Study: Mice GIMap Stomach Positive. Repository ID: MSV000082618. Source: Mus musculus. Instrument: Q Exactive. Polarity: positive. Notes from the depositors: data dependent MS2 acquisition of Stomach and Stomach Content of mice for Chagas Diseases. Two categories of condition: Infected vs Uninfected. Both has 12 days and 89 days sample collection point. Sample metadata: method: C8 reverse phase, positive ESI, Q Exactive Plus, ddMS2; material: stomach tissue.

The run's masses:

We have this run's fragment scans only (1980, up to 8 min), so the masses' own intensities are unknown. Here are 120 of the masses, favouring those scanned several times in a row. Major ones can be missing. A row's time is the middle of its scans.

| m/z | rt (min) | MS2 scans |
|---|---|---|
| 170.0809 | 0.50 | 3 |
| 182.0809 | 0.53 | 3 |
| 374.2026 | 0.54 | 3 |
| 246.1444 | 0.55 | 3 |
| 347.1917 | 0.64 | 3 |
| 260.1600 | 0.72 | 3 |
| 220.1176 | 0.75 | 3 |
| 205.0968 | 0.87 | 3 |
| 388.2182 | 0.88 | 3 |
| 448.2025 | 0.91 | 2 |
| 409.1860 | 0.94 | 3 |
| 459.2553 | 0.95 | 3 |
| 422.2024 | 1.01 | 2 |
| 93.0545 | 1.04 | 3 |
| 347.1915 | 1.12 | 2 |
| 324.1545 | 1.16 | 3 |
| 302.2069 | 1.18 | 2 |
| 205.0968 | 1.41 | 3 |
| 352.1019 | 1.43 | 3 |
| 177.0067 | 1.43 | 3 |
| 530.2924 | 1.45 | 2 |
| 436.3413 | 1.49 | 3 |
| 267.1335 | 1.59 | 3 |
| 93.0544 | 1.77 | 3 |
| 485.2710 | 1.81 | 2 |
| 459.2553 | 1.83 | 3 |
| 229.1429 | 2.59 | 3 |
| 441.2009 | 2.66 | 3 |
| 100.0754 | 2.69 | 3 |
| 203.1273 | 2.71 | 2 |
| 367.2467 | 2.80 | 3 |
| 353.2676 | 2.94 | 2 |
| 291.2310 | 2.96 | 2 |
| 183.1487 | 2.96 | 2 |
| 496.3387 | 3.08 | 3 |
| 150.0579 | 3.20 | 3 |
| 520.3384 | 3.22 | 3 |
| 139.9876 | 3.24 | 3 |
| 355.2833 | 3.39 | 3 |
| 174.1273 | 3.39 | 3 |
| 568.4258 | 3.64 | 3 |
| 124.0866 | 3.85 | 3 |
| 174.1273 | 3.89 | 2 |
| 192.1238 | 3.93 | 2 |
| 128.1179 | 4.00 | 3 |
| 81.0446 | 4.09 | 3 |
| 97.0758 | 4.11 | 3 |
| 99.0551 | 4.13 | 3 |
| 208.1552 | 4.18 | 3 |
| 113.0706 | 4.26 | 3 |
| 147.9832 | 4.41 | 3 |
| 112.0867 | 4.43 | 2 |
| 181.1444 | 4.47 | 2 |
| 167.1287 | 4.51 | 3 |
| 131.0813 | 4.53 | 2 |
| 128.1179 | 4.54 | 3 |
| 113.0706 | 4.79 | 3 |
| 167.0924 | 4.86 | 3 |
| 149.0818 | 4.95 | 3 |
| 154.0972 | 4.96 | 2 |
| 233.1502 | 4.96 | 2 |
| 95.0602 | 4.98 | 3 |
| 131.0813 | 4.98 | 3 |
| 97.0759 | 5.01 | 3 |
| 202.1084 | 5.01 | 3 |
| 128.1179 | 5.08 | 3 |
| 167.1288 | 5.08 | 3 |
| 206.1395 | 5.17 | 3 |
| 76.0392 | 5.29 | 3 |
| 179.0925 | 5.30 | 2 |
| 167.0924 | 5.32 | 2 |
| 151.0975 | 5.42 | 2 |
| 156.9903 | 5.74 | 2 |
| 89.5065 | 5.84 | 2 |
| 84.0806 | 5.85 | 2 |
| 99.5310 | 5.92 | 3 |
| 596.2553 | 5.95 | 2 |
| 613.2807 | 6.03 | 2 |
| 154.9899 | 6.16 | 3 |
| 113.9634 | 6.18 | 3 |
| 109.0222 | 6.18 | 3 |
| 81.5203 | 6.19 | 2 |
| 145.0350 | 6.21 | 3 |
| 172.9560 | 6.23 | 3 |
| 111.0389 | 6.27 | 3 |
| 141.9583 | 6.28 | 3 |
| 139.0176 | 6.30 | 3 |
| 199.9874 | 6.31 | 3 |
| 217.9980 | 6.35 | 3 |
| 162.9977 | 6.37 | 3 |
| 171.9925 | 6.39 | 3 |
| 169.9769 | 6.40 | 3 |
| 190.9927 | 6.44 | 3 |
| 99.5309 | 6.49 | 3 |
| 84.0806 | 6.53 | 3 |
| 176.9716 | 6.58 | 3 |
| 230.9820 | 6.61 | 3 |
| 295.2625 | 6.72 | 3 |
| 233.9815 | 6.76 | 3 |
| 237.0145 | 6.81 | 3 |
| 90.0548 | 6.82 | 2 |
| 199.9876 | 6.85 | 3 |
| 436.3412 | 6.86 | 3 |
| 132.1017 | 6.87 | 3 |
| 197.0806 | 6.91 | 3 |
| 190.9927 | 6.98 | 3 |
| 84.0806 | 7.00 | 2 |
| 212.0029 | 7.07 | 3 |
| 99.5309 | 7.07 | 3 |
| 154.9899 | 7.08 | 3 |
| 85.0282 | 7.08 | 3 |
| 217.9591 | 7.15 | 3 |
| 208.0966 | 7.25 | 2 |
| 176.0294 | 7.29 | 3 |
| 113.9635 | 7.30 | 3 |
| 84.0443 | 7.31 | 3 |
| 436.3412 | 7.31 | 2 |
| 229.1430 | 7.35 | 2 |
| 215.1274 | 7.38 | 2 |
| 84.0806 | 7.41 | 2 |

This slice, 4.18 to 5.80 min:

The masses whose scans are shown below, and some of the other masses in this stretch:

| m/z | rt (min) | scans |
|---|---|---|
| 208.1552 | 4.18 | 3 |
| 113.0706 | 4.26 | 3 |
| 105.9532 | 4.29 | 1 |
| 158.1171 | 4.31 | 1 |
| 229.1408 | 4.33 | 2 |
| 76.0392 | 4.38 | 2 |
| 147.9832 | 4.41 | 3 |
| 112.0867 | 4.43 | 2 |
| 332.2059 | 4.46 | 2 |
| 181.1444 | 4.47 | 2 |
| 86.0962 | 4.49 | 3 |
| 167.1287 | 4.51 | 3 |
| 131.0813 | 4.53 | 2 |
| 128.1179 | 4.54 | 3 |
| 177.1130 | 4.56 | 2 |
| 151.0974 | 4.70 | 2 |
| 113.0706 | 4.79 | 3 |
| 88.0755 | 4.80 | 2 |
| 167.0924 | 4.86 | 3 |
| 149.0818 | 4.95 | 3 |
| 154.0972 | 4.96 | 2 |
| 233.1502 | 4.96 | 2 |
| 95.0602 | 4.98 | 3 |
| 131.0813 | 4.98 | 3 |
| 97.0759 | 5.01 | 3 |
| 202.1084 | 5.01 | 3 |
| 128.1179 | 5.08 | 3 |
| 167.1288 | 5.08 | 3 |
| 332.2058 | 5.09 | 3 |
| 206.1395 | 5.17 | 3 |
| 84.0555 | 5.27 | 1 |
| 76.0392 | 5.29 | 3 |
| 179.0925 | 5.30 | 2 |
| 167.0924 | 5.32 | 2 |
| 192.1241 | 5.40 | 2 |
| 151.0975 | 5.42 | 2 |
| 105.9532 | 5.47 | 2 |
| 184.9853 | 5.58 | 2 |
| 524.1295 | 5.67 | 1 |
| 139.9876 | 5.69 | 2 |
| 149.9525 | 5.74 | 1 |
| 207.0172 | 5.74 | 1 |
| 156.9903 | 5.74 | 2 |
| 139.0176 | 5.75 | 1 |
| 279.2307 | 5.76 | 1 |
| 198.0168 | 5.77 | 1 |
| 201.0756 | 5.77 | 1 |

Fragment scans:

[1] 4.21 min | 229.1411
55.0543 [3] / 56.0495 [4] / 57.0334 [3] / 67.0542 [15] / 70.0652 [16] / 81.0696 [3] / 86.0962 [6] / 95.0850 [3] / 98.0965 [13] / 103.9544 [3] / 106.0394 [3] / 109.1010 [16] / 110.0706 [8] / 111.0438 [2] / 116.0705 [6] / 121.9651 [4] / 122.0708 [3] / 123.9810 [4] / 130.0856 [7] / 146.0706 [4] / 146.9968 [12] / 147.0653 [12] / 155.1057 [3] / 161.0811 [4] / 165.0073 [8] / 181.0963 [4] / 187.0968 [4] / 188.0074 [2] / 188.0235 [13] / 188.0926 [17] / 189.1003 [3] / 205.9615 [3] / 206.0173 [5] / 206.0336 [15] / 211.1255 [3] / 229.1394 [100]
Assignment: Low-mass fragments fit 122.0708 C6H8N3+, 110.0706 C5H8N3+, 106.0394 C5H4N3+, 98.0965 C6H12N+, 95.0850 C7H11+, 86.0962 C5H12N+, 70.0652 C4H8N+, 56.0495 C3H6N+. Commonly read as 110.0706 (histidine immonium), 86.0962 (leucine or isoleucine immonium), 70.0652 (proline immonium), though other structures fit. No confident formula. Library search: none.

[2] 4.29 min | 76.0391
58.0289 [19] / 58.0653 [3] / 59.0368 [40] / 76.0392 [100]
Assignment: Likely formula C2H5NO2 ([M+H]+, ion C2H6NO2+).
Peak formulas, by exact mass:
m/z 76.0392 C2H6NO2+ (precursor)
m/z 58.0289 C2H4NO+ loss of H2O
Candidates for C2H5NO2 [M+H]+, with the chance of each:
22% aci-nitroethane, CC=[N+]([O-])O
11% Acetohydroxamic acid, CC(=O)NO
4% N-hydroxy-N-methylformamide, CN(O)C=O
3% N-methoxymethanimine oxide, C=[N+]([O-])OC
60% not listed

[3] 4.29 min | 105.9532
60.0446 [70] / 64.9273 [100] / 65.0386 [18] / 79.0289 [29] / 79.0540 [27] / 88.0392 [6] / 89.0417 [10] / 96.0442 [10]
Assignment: No confident formula. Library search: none.

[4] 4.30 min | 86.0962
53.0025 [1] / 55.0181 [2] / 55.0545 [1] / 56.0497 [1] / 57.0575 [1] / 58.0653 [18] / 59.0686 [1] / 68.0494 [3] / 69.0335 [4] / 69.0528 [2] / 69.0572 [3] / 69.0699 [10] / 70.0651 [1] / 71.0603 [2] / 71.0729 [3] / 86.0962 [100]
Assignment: Likely formula C5H11N ([M+H]+, ion C5H12N+). Likely class: Organonitrogen compounds.
Peak formulas, by exact mass:
m/z 86.0962 C5H12N+ (precursor)
m/z 70.0651 C4H8N+ loss of CH4
m/z 69.0699 C5H9+ loss of NH3
m/z 58.0653 C3H8N+ loss of C2H4
m/z 56.0497 C3H6N+ loss of C2H6
m/z 55.0545 C4H7+ loss of CH5N

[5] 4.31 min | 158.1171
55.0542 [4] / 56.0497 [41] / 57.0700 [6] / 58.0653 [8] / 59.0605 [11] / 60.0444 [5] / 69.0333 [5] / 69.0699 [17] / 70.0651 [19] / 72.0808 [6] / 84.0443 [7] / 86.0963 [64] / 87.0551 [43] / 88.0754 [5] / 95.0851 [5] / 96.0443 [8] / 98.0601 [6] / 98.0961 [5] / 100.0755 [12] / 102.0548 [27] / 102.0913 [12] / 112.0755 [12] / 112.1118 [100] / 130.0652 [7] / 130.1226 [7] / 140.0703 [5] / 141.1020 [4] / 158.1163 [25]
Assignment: Likely formula C8H15NO2 ([M+H]+, ion C8H16NO2+).
Peak formulas, by exact mass:
m/z 158.1163 C8H16NO2+ (precursor)
m/z 130.1226 C7H16NO+ loss of CO
m/z 112.1118 C7H14N+ loss of CH2O2
m/z 112.0755 C6H10NO+ loss of C2H6O
m/z 102.0913 C5H12NO+ loss of C3H4O
m/z 102.0548 C4H8NO2+ loss of C4H8
m/z 100.0755 C5H10NO+ loss of C3H6O
m/z 98.0961 C6H12N+ loss of C2H4O2
m/z 98.0601 C5H8NO+ loss of C3H8O
m/z 96.0443 C5H6NO+
m/z 95.0851 C7H11+ loss of CH5NO2
m/z 88.0754 C4H10NO+ loss of C4H6O
m/z 86.0963 C5H12N+ loss of C3H4O2
m/z 84.0443 C4H6NO+ loss of C4H10O
m/z 72.0808 C4H10N+ loss of C4H6O2
m/z 70.0651 C4H8N+ loss of C4H8O2
m/z 69.0699 C5H9+ loss of C3H7NO2
m/z 69.0333 C4H5O+ loss of C4H11NO
m/z 60.0444 C2H6NO+ loss of C6H10O
m/z 58.0653 C3H8N+
m/z 57.0700 C4H9+
m/z 56.0497 C3H6N+
m/z 55.0542 C4H7+
Candidates for C8H15NO2 [M+H]+, with the chance of each:
13% 2-(ethenylamino)-4-methylpentanoic acid, C=CNC(CC(C)C)C(=O)O
4% 2-methyl-4-(2-methylpropyl)-1,3-oxazolidin-5-one, CC(C)CC1NC(C)OC1=O
83% not listed

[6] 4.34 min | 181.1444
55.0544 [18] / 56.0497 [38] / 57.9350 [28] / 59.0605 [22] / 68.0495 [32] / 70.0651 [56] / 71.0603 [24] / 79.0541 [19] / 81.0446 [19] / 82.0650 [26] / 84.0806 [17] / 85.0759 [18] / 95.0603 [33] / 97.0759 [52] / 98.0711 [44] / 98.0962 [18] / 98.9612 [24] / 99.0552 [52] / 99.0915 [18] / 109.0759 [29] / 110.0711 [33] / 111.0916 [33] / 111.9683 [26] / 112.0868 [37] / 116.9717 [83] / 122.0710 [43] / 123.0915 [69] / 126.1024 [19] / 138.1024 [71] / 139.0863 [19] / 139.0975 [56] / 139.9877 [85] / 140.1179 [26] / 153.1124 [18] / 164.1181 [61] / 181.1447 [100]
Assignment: Ion formula probably C9H17N4+.
Peak formulas, by exact mass:
m/z 181.1447 C9H17N4+ (precursor)
m/z 164.1181 C9H14N3+ loss of NH3
m/z 153.1124 C7H13N4+ loss of C2H4
m/z 140.1179 C7H14N3+ loss of C2H3N
m/z 139.0975 C6H11N4+ loss of C3H6
m/z 138.1024 C7H12N3+ loss of C2H5N
m/z 126.1024 C6H12N3+ loss of C3H5N
m/z 123.0915 C7H11N2+ loss of C2H6N2
m/z 122.0710 C6H8N3+ loss of C3H9N
m/z 112.0868 C5H10N3+ loss of C4H7N
m/z 111.0916 C6H11N2+ loss of C3H6N2
m/z 110.0711 C5H8N3+ loss of C4H9N
m/z 109.0759 C6H9N2+ loss of C3H8N2
m/z 99.0915 C5H11N2+ loss of C4H6N2
m/z 98.0962 C6H12N+ loss of C3H5N3
m/z 98.0711 C4H8N3+ loss of C5H9N
m/z 97.0759 C5H9N2+ loss of C4H8N2
m/z 95.0603 C5H7N2+ loss of C4H10N2
m/z 85.0759 C4H9N2+ loss of C5H8N2
m/z 84.0806 C5H10N+ loss of C4H7N3
m/z 82.0650 C5H8N+ loss of C4H9N3
m/z 81.0446 C4H5N2+
m/z 79.0541 C6H7+
m/z 71.0603 C3H7N2+
m/z 70.0651 C4H8N+
m/z 68.0495 C4H6N+
m/z 59.0605 C2H7N2+
m/z 56.0497 C3H6N+
m/z 55.0544 C4H7+

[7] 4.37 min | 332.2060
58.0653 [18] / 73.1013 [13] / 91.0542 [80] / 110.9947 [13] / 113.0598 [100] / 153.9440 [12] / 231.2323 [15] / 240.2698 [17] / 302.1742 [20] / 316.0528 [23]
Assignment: Formula candidates: C16H30NO6+, score 0.57. Assuming C16H30NO6+: assigned product ions: 113.0598 C6H9O2+, 91.0542 C7H7+, 73.1013 C5H13+, 58.0653 C3H8N+. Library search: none.

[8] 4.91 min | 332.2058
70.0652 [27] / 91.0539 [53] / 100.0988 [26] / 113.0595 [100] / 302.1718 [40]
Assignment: Ion formula probably C16H30NO6+. A better scan would help confirm this.
Peak formulas, by exact mass:
m/z 113.0595 C6H9O2+
m/z 91.0539 C7H7+
m/z 70.0652 C4H8N+
Candidates for C16H26O6 [M+NH4]+, with the chance of each:
5% C=C(C)C(=O)OCCOC(COC(=O)C(=C)C)OCCCC
4% C=C(C)C(=O)OCCOCC(OCCCC)OC(=O)C(=C)C
3% C=C(C)C(=O)OCCOC(=O)CCCCCOC(=O)C(C)C
88% not listed

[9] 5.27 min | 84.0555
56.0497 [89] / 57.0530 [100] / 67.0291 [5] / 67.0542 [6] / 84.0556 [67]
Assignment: Low-mass fragments fit 67.0542 C5H7+, 56.0497 C3H6N+. No confident formula. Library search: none.

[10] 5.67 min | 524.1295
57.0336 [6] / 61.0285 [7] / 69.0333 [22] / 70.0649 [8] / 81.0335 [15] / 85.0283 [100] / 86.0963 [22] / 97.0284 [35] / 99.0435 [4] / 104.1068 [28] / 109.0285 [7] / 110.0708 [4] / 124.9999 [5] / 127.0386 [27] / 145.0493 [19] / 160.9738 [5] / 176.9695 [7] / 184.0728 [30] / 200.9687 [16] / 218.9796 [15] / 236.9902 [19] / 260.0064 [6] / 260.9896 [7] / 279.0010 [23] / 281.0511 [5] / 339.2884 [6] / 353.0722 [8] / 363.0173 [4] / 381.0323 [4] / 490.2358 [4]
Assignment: Low-mass fragments fit 145.0493 C6H9O4+, 127.0386 C6H7O3+, 109.0285 C6H5O2+, 104.1068 C5H14NO+, 97.0284 C5H5O2+, 86.0963 C5H12N+, 85.0283 C4H5O2+, 81.0335 C5H5O+, 70.0649 C4H8N+, 69.0333 C4H5O+, 61.0285 C2H5O2+, 57.0336 C3H5O+. Commonly read as 104.1068 (choline), though other structures fit. No confident formula. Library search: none.

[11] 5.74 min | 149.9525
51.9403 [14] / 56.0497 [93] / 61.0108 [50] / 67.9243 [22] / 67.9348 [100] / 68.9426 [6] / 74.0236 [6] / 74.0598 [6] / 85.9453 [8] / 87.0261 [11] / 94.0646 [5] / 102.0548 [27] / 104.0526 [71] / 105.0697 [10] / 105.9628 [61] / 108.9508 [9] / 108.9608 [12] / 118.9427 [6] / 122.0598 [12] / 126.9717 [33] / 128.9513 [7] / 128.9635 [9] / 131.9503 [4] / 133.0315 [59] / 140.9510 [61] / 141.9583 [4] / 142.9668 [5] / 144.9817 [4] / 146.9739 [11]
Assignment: Likely inorganic or metal-containing ion. A better scan would help confirm this.

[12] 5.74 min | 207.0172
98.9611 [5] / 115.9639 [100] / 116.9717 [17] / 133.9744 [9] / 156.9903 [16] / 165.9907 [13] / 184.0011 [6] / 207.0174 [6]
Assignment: Likely inorganic or metal-containing ion.

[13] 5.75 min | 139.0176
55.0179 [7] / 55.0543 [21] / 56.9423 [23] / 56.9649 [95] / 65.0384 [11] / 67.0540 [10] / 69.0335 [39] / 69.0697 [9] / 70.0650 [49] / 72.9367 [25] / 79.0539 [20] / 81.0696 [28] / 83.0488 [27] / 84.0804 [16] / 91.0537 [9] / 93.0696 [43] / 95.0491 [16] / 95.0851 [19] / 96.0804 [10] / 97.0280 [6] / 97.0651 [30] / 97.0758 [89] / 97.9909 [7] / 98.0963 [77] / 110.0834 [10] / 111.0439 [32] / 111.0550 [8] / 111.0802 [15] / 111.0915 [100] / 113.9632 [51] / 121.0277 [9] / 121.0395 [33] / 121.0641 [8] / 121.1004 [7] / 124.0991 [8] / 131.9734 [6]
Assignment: Likely inorganic or metal-containing ion. A better scan would help confirm this.

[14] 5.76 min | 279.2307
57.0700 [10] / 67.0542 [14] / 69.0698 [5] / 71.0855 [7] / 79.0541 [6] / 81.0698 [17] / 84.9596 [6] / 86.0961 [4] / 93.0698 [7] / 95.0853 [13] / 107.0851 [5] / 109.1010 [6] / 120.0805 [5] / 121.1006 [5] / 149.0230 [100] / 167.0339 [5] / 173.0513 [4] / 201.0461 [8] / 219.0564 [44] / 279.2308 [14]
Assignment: Ion formula C18H31O2+; adduct and structure open. Much of the strong signal is not assigned to this ion.

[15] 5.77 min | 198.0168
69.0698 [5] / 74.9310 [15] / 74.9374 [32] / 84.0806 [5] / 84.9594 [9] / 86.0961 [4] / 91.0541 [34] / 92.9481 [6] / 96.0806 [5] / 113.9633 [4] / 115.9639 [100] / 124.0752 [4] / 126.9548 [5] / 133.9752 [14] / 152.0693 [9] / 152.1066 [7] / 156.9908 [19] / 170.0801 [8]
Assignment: Likely inorganic or metal-containing ion. A better scan would help confirm this.

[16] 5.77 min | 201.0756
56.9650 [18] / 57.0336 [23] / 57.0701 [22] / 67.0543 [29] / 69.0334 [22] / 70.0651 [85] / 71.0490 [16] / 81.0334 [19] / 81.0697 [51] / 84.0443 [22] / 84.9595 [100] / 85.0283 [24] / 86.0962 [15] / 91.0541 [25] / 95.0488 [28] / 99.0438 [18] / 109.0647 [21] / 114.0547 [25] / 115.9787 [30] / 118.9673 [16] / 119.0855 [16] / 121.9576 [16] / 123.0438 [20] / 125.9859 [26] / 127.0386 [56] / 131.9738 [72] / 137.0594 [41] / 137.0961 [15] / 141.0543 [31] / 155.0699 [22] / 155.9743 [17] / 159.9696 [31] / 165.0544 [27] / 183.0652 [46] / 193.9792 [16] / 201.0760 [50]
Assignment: Mass differences fit H2O to 183.0652, 2 H2O to 165.0544, C2H4O2 to 141.0543, CH2O2 + H2O to 137.0594. Low-mass fragments fit 155.0699 C8H11O3+, 141.0543 C7H9O3+, 127.0386 C6H7O3+, 123.0438 C7H7O2+, 109.0647 C7H9O+, 99.0438 C5H7O2+, 95.0488 C6H7O+, 91.0541 C7H7+, 85.0283 C4H5O2+, 84.0443 C4H6NO+, 81.0697 C6H9+, 81.0334 C5H5O+, 71.0490 C4H7O+, 70.0651 C4H8N+, 69.0334 C4H5O+, 67.0543 C5H7+, 57.0701 C4H9+, 57.0336 C3H5O+. Commonly read as 91.0541 (benzyl or tropylium), 84.0443 (glutamate or glutamine fragment), 70.0651 (proline immonium), though other structures fit. No confident formula. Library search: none.

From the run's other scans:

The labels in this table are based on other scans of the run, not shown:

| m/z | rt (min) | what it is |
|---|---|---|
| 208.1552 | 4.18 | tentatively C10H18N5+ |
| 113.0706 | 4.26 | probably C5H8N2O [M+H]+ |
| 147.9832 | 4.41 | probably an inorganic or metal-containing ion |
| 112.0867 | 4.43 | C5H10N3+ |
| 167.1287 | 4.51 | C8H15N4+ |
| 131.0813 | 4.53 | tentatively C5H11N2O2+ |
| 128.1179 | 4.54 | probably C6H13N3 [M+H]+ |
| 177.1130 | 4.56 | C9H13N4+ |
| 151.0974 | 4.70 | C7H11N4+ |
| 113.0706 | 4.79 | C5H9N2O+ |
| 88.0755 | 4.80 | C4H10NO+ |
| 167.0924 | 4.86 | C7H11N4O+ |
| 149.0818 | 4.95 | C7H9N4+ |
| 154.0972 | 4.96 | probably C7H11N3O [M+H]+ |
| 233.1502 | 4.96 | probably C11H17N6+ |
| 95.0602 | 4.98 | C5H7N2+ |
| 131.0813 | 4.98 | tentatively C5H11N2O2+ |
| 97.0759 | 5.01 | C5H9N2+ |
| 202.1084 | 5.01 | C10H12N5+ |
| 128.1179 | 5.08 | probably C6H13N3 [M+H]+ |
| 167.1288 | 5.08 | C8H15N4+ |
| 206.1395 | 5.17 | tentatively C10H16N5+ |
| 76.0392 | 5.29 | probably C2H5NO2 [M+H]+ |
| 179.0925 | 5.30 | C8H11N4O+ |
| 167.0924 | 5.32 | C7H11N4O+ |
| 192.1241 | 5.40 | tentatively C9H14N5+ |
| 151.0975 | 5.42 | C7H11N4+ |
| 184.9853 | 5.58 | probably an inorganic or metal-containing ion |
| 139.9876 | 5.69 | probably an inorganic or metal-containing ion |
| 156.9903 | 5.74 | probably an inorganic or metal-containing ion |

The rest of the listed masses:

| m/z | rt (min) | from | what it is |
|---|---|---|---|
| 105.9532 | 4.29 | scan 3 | unknown |
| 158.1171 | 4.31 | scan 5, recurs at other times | probably C8H15NO2 [M+H]+ (perhaps background, or a peak's tail) |
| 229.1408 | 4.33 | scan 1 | unknown |
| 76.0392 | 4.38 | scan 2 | probably C2H5NO2 [M+H]+ |
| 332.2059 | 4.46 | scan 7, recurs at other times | unknown (perhaps background, or a peak's tail) |
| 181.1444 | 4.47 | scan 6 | tentatively C9H17N4+ |
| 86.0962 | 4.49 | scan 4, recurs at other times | probably C5H11N [M+H]+ (perhaps background, or a peak's tail) |
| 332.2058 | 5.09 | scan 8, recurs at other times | tentatively C16H30NO6+ (perhaps background, or a peak's tail) |
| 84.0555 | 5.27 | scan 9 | unknown |
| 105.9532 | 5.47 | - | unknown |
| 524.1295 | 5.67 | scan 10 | unknown |
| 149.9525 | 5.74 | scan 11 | probably an inorganic or metal-containing ion |
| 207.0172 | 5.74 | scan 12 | probably an inorganic or metal-containing ion |
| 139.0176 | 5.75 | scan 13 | probably an inorganic or metal-containing ion |
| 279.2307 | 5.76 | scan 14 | probably C18H31O2+ (the spectrum may be mixed) |
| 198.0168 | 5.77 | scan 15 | probably an inorganic or metal-containing ion |
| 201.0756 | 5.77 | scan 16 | unknown |